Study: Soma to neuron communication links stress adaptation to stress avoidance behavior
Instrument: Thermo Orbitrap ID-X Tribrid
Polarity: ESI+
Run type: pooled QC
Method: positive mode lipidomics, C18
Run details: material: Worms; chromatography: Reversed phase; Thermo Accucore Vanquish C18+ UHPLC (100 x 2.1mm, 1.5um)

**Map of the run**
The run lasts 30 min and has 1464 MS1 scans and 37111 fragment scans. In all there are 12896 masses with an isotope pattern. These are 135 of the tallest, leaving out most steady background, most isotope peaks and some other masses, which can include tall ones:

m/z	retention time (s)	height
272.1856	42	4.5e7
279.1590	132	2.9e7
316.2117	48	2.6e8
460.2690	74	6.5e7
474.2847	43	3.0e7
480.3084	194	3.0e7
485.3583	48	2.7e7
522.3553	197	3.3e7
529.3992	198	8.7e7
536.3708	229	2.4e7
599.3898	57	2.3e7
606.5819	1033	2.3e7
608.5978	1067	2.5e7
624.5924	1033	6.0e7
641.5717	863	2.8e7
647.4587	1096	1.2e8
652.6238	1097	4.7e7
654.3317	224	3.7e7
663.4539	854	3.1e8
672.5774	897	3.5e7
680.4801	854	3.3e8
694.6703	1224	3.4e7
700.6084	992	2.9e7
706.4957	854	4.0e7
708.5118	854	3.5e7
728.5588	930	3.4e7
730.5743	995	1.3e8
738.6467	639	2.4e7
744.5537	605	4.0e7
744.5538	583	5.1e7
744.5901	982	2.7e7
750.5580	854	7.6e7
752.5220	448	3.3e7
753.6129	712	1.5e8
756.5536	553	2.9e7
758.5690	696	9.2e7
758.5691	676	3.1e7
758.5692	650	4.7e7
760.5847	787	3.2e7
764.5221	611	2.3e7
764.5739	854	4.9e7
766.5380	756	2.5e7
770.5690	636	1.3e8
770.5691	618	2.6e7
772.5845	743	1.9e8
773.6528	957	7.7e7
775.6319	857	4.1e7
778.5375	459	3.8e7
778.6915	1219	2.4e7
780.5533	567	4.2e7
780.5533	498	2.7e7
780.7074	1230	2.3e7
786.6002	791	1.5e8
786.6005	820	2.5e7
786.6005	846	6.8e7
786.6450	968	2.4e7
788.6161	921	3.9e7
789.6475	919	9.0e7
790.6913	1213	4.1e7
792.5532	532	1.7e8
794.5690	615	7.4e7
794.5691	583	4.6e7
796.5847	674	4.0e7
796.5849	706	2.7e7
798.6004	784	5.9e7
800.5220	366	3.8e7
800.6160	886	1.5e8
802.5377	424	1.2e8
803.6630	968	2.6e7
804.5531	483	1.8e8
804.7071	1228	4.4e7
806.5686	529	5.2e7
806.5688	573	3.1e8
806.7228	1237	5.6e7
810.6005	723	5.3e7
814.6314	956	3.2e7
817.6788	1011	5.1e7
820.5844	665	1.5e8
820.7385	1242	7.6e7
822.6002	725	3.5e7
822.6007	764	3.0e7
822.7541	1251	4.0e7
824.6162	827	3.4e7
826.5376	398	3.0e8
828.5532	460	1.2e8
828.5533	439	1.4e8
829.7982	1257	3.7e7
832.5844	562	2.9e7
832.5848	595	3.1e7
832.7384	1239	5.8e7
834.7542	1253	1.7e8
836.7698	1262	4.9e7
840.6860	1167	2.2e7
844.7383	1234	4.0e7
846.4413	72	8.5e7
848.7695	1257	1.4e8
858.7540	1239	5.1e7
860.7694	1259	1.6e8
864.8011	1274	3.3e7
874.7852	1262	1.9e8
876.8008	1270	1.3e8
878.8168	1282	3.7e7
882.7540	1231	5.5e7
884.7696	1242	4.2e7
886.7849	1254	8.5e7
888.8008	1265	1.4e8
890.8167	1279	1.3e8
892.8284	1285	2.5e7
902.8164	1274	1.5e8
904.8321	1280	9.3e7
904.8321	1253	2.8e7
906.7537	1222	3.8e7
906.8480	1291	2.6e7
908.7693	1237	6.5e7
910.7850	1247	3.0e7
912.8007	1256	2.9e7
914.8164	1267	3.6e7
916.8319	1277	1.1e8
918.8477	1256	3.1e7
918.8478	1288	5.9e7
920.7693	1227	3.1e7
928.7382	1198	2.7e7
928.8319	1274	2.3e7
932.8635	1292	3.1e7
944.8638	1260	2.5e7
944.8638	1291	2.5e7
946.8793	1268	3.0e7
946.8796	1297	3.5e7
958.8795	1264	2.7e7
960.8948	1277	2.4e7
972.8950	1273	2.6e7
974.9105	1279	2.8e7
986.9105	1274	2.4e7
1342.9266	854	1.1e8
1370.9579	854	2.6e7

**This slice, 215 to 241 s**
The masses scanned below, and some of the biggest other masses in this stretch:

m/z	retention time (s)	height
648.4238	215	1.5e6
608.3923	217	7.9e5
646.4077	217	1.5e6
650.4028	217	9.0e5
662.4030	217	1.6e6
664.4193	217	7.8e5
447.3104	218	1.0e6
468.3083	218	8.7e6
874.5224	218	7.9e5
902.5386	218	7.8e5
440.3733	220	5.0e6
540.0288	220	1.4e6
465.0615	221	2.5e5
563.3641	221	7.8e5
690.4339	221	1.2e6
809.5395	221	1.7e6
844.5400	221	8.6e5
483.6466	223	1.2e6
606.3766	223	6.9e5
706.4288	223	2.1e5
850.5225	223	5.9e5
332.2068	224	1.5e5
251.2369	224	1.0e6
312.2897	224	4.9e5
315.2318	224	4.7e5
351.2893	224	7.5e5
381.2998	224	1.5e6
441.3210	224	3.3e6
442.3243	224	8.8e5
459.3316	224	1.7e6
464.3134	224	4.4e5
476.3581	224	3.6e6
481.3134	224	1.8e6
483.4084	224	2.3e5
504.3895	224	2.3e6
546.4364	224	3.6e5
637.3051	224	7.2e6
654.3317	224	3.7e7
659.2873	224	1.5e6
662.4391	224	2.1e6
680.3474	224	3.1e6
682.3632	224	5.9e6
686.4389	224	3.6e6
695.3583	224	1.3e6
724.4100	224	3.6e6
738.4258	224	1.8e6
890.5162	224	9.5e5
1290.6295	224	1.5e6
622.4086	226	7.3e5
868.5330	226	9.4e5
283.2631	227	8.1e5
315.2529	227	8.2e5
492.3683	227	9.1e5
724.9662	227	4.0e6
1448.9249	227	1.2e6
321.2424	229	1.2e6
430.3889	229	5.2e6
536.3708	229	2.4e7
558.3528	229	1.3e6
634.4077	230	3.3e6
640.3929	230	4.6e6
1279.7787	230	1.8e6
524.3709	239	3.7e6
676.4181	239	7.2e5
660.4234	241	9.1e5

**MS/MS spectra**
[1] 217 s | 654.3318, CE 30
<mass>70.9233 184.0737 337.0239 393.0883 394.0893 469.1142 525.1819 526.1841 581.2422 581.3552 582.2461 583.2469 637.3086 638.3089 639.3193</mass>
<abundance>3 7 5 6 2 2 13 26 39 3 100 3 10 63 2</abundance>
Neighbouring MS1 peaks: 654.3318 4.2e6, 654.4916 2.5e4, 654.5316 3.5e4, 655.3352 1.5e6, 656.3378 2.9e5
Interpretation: C33H54NO8P2+; most likely C33H50O8P2 as [M+NH4]+. No structure assigned.

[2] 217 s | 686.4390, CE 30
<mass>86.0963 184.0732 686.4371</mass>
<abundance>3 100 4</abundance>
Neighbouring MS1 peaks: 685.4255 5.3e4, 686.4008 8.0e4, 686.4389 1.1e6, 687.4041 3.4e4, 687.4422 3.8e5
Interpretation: Likely the lipid PS O-30:4 (C36H64NO9P, [M+H]+). Estimated probability 0.85.
Annotated peaks:
  184.0732: C5H15NO4P+
  686.4371: precursor

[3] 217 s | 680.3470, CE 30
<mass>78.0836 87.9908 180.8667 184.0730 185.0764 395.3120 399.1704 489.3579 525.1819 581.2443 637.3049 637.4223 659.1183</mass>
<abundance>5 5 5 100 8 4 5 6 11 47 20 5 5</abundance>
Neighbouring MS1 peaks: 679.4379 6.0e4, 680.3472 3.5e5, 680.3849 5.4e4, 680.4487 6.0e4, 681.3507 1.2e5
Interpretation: Ranked ion formulas (unconfirmed): C39H49F3N3O2S+ 0.26. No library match.

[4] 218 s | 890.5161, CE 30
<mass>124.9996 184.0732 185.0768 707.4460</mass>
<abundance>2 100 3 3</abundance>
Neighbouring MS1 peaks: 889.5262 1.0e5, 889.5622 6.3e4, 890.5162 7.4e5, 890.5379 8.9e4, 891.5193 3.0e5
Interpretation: Ion formula probably C46H78NNaO12P+. This ion alone may not settle the call. Estimated probability 0.57.

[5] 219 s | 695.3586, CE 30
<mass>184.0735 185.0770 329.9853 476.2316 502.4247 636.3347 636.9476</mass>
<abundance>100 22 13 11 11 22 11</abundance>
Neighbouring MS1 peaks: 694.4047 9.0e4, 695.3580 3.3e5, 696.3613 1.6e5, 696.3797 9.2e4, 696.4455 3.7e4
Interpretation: Ion formula probably C35H57N2O8P2+. This ion alone may not settle the call. Estimated probability 0.63.
Annotated peaks:
  184.0735: C5H15NO4P+
  476.2316: C22H40NO6P2+
  502.4247: C32H56NO3+
  636.3347: C34H54O7P2+•

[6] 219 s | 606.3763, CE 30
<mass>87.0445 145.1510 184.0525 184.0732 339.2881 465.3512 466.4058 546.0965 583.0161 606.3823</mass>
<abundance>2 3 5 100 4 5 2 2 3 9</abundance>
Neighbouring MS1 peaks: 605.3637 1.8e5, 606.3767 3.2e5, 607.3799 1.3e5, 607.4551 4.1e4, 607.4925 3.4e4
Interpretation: C30H57NO9P+; most likely C30H56NO9P as [M+H]+. No structure assigned. Estimated probability 0.74. Class: Glycerophospholipids.
Annotated peaks:
  184.0732: C5H15NO4P+
  339.2881: C21H39O3+
  606.3823: precursor

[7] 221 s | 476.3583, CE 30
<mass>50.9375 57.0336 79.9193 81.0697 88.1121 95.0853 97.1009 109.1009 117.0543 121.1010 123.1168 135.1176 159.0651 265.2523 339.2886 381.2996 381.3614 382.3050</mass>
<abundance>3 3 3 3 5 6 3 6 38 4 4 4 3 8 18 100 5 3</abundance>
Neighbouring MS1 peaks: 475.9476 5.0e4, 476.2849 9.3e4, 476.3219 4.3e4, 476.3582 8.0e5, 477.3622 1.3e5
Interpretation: C25H50NO7+; most likely C25H46O7 as [M+NH4]+. No structure assigned. Estimated probability 0.99.
Ranked candidates for C25H46O7 [M+NH4]+:
  CCCCCCCCCCCCCCCC(CC(=O)OC(CO)COC(C)=O)OC(C)=O 9%
  something else 91%
Annotated peaks:
  95.0853: C7H11+
  109.1009: C8H13+
  117.0543: C5H9O3+
  123.1168: C9H15+
  265.2523: C18H33O+
  339.2886: C21H39O3+
  381.2996: C23H41O4+

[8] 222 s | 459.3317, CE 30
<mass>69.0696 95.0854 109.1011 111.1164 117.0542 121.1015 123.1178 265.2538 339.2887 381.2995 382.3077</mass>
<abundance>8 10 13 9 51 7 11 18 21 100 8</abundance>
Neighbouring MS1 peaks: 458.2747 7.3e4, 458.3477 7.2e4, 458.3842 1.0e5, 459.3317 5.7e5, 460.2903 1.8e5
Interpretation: Comes out with scan 7, and together they fit one molecule, C25H46O7, as [M+NH4]+ there and [M+H]+ here. So this ion is probably C25H47O7+.
Ranked candidates for C25H46O7 [M+H]+:
  CCCCCCCCCCCCCCCC(CC(=O)OC(CO)COC(C)=O)OC(C)=O 9%
  something else 91%
Annotated peaks:
  69.0696: C5H9+
  95.0854: C7H11+
  109.1011: C8H13+
  111.1164: C8H15+
  117.0542: C5H9O3+
  121.1015: C9H13+
  339.2887: C21H39O3+
  381.2995: C23H41O4+ (loss of C2H6O3)

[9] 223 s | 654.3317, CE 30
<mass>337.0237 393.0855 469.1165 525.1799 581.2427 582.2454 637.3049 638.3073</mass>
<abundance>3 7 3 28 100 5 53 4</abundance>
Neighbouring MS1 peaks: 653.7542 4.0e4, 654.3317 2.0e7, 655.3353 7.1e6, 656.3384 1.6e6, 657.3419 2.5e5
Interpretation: Tentatively CC(C)(C)c1ccc(OP2(=O)OCC3(CO2)COP(=O)(Oc2ccc(C(C)(C)C)cc2C(C)(C)C)OC3)c(C(C)(C)C)c1 or a related isomer (C33H50O8P2, [M+NH4]+). This scan alone may not settle the call. Estimated probability 0.51.
Ranked candidates for C33H50O8P2 [M+NH4]+:
  CC(C)(C)c1ccc(OP2(=O)OCC3(CO2)COP(=O)(Oc2ccc(C(C)(C)C)cc2C(C)(C)C)OC3)c(C(C)(C)C)c1 36%
  CC(C)(C)c1cccc(C(C)(C)C)c1OP1(=O)OCC2(CO1)COP(=O)(Oc1c(C(C)(C)C)cccc1C(C)(C)C)OC2 (in silico) 5%
  something else 59%
Annotated peaks:
  393.0855: C15H23O8P2+
  525.1799: C25H35O8P2+
  581.2427: C29H43O8P2+ (loss of C4H11N)
  637.3049: C33H51O8P2+ (loss of NH3)

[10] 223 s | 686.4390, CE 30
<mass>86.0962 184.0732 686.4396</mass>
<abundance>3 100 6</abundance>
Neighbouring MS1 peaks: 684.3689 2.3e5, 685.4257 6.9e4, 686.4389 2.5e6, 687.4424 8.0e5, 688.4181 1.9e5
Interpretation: Likely the lipid PS 30:2 (C36H66NO10P, [M+H-H2O]+). Estimated probability 0.72.
Annotated peaks:
  184.0732: C5H15NO4P+
  686.4396: precursor

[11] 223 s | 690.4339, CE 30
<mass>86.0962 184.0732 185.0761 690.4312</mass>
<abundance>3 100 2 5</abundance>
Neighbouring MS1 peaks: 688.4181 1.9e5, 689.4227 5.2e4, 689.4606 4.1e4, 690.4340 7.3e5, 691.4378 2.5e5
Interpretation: A weak lead: PS 29:2, C35H64NO10P, [M+H]+. Estimated probability 0.56.
Annotated peaks:
  184.0732: C5H15NO4P+
  690.4312: precursor

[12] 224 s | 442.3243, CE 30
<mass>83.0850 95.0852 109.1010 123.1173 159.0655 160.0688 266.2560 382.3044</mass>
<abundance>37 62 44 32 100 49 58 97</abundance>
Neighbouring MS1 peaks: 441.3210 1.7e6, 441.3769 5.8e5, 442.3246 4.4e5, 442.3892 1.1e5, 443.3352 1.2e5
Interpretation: Ion formula probably C25H45O6+.

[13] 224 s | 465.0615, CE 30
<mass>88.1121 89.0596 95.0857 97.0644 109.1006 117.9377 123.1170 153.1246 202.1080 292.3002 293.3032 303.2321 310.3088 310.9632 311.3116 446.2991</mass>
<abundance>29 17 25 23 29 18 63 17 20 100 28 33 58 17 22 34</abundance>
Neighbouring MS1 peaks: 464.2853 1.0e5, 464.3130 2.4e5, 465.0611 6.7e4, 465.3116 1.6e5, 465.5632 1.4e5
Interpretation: Small ions: 123.1170 C9H15+, 109.1006 C8H13+, 97.0644 C6H9O+, 95.0857 C7H11+, 89.0596 C4H9O2+, 88.1121 C5H14N+. Commonly read as 89.0596 (polyethylene glycol unit), though other structures fit. Formula: undetermined. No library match. The spectrum may be mixed.

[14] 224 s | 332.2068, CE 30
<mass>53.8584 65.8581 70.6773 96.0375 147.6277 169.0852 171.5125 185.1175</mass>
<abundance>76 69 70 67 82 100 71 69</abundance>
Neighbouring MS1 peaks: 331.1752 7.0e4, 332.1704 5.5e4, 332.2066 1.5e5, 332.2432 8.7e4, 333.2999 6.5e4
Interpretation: Ion formula probably C16H30NO6+. This scan alone may not settle the call. Some main peaks are unassigned, so the spectrum may be mixed.

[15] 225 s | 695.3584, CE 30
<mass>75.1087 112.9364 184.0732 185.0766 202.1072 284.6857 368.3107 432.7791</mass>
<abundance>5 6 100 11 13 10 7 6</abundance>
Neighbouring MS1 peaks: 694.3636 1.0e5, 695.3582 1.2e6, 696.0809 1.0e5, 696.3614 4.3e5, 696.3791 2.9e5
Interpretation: Ion formula probably C35H57N2O8P2+. This ion alone may not settle the call. Estimated probability 0.56.
Annotated peaks:
  184.0732: C5H15NO4P+
  202.1072: C9H16NO4+

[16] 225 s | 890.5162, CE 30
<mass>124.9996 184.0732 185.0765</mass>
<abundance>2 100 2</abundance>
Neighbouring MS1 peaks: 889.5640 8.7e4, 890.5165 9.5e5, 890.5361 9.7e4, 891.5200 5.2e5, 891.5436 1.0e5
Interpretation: Ion formula probably C46H78NNaO12P+. This ion alone may not settle the call. Estimated probability 0.69.

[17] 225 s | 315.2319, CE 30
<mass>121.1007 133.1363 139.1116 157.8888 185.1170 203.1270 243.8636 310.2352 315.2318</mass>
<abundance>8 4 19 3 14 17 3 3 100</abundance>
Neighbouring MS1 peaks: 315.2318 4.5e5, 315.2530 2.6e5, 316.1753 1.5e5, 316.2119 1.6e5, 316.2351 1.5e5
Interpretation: Ion formula probably C21H31O2+.

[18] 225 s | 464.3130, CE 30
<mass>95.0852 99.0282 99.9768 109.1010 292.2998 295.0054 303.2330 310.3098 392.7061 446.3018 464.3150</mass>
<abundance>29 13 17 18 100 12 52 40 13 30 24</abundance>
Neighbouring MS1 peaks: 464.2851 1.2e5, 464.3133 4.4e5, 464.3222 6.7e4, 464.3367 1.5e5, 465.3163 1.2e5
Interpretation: A weak lead: LPE O-18:2, C23H46NO6P, [M+H]+. Estimated probability 0.61. The spectrum may be mixed.
Annotated peaks:
  95.0852: C7H11+
  109.1010: C8H13+
  292.2998: C20H38N+
  310.3098: C20H40NO+
  446.3018: C23H45NO5P+ (loss of H2O)
  464.3150: precursor

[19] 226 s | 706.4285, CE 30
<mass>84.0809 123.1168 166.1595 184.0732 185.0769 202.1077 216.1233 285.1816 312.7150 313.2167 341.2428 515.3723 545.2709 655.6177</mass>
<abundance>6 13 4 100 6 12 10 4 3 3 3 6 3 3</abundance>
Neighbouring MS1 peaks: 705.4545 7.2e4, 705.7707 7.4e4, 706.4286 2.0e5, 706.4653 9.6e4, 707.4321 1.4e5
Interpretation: Small ions: 123.1168 C9H15+, 84.0809 C5H10N+. Formula: undetermined. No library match. The spectrum may be mixed.

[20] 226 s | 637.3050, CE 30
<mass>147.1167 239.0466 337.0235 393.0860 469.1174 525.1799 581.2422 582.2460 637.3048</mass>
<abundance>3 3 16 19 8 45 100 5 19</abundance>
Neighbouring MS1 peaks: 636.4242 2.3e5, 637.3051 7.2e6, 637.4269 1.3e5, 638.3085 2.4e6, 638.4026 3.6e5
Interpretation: Elutes with scan 9, and the two masses fit one molecule, C33H50O8P2, as [M+NH4]+ there and [M+H]+ here. That would make the ion C33H51O8P2+.
Ranked candidates for C33H50O8P2 [M+H]+:
  CC(C)(C)c1ccc(OP2(=O)OCC3(CO2)COP(=O)(Oc2ccc(C(C)(C)C)cc2C(C)(C)C)OC3)c(C(C)(C)C)c1 47%
  something else 53%
Annotated peaks:
  337.0235: C11H15O8P2+
  393.0860: C15H23O8P2+
  469.1174: C21H27O8P2+
  525.1799: C25H35O8P2+
  581.2422: C29H43O8P2+ (loss of C4H8)
  637.3048: precursor

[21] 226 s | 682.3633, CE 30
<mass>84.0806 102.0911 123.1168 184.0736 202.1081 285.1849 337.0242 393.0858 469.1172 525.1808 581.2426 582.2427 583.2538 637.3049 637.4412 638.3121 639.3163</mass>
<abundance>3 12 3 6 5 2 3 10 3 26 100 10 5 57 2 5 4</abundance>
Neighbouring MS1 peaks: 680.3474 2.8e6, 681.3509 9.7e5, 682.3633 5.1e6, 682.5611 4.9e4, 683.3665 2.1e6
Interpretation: Neutral losses: C2H7N to 637.3049. Small ions: 102.0911 C5H12NO+. Ranked ion formulas (unconfirmed): C31H56NO15+ 0.46; C44H48N3O4+ 0.21. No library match.

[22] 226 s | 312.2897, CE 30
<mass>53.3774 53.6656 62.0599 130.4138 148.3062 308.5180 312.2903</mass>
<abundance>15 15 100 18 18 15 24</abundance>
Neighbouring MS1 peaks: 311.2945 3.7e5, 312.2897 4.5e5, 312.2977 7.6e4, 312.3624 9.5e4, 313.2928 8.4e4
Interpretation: Ion formula probably C19H38NO2+. This scan alone may not settle the call. Estimated probability 0.89.
Annotated peaks:
  62.0599: C2H8NO+
  312.2903: precursor

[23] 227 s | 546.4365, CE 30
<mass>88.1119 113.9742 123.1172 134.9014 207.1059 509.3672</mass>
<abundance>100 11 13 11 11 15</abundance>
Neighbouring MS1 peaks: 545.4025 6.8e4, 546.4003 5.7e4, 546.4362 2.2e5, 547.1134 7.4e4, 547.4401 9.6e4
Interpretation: Small ions: 88.1119 C5H14N+. Ranked ion formulas (unconfirmed): C30H60NO7+ 0.09. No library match.

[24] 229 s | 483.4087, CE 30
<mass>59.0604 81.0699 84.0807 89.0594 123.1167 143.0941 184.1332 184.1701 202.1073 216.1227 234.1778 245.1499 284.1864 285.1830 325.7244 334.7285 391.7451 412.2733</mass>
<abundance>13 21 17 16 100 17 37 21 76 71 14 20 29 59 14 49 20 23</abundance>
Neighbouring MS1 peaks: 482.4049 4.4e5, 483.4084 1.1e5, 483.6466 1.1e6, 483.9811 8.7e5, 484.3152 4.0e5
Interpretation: The ion is C25H56NO7+. Estimated probability 0.94. Class: Organooxygen compounds. The selected precursor is its M+1 isotope peak. The spectrum may be mixed.

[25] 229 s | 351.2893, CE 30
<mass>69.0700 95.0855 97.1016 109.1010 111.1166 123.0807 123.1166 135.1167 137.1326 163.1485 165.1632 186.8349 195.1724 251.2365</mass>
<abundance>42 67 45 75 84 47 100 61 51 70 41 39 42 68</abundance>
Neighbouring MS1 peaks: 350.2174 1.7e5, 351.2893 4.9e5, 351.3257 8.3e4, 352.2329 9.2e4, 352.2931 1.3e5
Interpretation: The ion is C22H39O3+. Estimated probability 1.00.
Annotated peaks:
  69.0700: C5H9+
  95.0855: C7H11+
  97.1016: C7H13+
  109.1010: C8H13+
  111.1166: C8H15+
  123.0807: C8H11O+
  123.1166: C9H15+
  135.1167: C10H15+
  137.1326: C10H17+
  163.1485: C12H19+
  165.1632: C12H21+
  251.2365: C17H31O+

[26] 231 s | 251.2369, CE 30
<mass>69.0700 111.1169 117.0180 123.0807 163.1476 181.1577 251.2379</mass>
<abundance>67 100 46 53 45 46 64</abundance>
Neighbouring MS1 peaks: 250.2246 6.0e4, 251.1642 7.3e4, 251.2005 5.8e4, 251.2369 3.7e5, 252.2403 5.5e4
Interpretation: Comes out with scan 25, whose fragments include this mass, so it may be a piece formed before the scan. Going by this scan only: The ion is C17H31O+. Estimated probability 0.92.
Annotated peaks:
  69.0700: C5H9+
  111.1169: C8H15+
  123.0807: C8H11O+
  163.1476: C12H19+ (loss of C5H12O)
  181.1577: C12H21O+ (loss of C5H10)
  251.2379: precursor

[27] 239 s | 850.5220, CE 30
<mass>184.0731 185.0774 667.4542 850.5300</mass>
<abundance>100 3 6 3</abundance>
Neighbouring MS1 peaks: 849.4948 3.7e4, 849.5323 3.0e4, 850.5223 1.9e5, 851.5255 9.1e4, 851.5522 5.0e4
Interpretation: Ion formula probably C46H77NO11P+. Estimated probability 0.82.
Annotated peaks:
  184.0731: C5H15NO4P+
  850.5300: precursor

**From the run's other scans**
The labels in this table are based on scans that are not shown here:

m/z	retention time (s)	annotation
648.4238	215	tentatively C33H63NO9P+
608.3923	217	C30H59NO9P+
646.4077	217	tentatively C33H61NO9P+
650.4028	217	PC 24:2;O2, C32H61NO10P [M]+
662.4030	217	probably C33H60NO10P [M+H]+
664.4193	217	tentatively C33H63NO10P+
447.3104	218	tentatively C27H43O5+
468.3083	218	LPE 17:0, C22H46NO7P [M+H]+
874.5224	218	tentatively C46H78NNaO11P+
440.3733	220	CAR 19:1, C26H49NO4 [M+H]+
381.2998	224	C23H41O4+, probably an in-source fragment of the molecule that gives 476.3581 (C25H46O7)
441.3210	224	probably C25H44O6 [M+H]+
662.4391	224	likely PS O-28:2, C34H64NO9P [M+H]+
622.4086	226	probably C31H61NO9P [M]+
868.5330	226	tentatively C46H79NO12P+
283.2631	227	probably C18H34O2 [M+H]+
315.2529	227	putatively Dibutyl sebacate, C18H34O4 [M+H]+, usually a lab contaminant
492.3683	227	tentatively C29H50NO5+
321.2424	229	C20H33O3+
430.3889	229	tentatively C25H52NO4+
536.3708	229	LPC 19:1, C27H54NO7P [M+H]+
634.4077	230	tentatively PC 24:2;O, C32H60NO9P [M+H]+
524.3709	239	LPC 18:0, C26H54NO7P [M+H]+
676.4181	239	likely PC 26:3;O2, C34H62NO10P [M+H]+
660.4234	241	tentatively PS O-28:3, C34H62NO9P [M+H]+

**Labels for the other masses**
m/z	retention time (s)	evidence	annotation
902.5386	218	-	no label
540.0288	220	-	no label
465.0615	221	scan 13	no label
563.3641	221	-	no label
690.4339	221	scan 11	tentatively PS 29:2, C35H64NO10P [M+H]+
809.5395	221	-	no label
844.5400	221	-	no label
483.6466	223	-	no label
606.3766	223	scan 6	probably C30H56NO9P [M+H]+
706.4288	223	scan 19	no label
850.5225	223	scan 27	tentatively C46H77NO11P+
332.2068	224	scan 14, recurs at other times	tentatively C16H30NO6+ (the spectrum may be mixed) (perhaps background, or a peak's tail)
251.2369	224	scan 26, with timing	C17H31O+, probably an in-source fragment of the molecule that gives 351.2893 (C22H39O3+)
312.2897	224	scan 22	tentatively C19H38NO2+
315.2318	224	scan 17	tentatively C21H31O2+
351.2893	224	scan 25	C22H39O3+
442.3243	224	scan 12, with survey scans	probably an isotope peak of 441.3210
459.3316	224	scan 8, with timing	probably [M+H]+ of the molecule that gives 476.3581 (C25H46O7)
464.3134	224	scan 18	tentatively LPE O-18:2, C23H46NO6P [M+H]+ (the spectrum may be mixed)
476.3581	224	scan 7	probably C25H46O7 [M+NH4]+
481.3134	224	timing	probably [M+Na]+ of the molecule that gives 476.3581 (C25H46O7)
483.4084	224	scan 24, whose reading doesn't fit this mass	no label
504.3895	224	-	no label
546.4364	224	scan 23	no label
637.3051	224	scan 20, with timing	probably [M+H]+ of the molecule that gives 654.3317 (C33H50O8P2), usually a lab contaminant
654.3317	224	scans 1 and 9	tentatively CC(C)(C)c1ccc(OP2(=O)OCC3(CO2)COP(=O)(Oc2ccc(C(C)(C)C)cc2C(C)(C)C)OC3)c(C(C)(C)C)c1 or an isomer, C33H50O8P2 [M+NH4]+, usually a lab contaminant
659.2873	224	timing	probably [M+Na]+ of the molecule that gives 654.3317 (C33H50O8P2), usually a lab contaminant
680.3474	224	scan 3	no label
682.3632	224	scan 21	no label
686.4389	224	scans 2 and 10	likely PS O-30:4, C36H64NO9P [M+H]+
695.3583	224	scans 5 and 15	tentatively C35H57N2O8P2+
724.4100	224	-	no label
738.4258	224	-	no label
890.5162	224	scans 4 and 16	tentatively C46H78NNaO12P+
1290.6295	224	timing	probably [2M+NH4]+ of the molecule that gives 654.3317 (C33H50O8P2), usually a lab contaminant
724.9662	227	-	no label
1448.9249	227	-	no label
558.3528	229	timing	probably [M+Na]+ of the molecule that gives 536.3708 (LPC 19:1)
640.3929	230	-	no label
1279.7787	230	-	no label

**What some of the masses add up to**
- At 224 s, 4 masses probably come from one molecule, tentatively CC(C)(C)c1ccc(OP2(=O)OCC3(CO2)COP(=O)(Oc2ccc(C(C)(C)C)cc2C(C)(C)C)OC3)c(C(C)(C)C)c1 or an isomer (C33H50O8P2), usually a lab contaminant: 654.3317 [M+NH4]+, 637.3051 [M+H]+, 659.2873 [M+Na]+ and 1290.6295 [2M+NH4]+.
- At 224 s, 4 masses probably come from one molecule, C25H46O7: 476.3581 [M+NH4]+, 459.3316 [M+H]+, 481.3134 [M+Na]+ and 381.2998 fragment.
- At 229 s, 2 masses probably come from one molecule, LPC 19:1 (C27H54NO7P): 536.3708 [M+H]+ and 558.3528 [M+Na]+.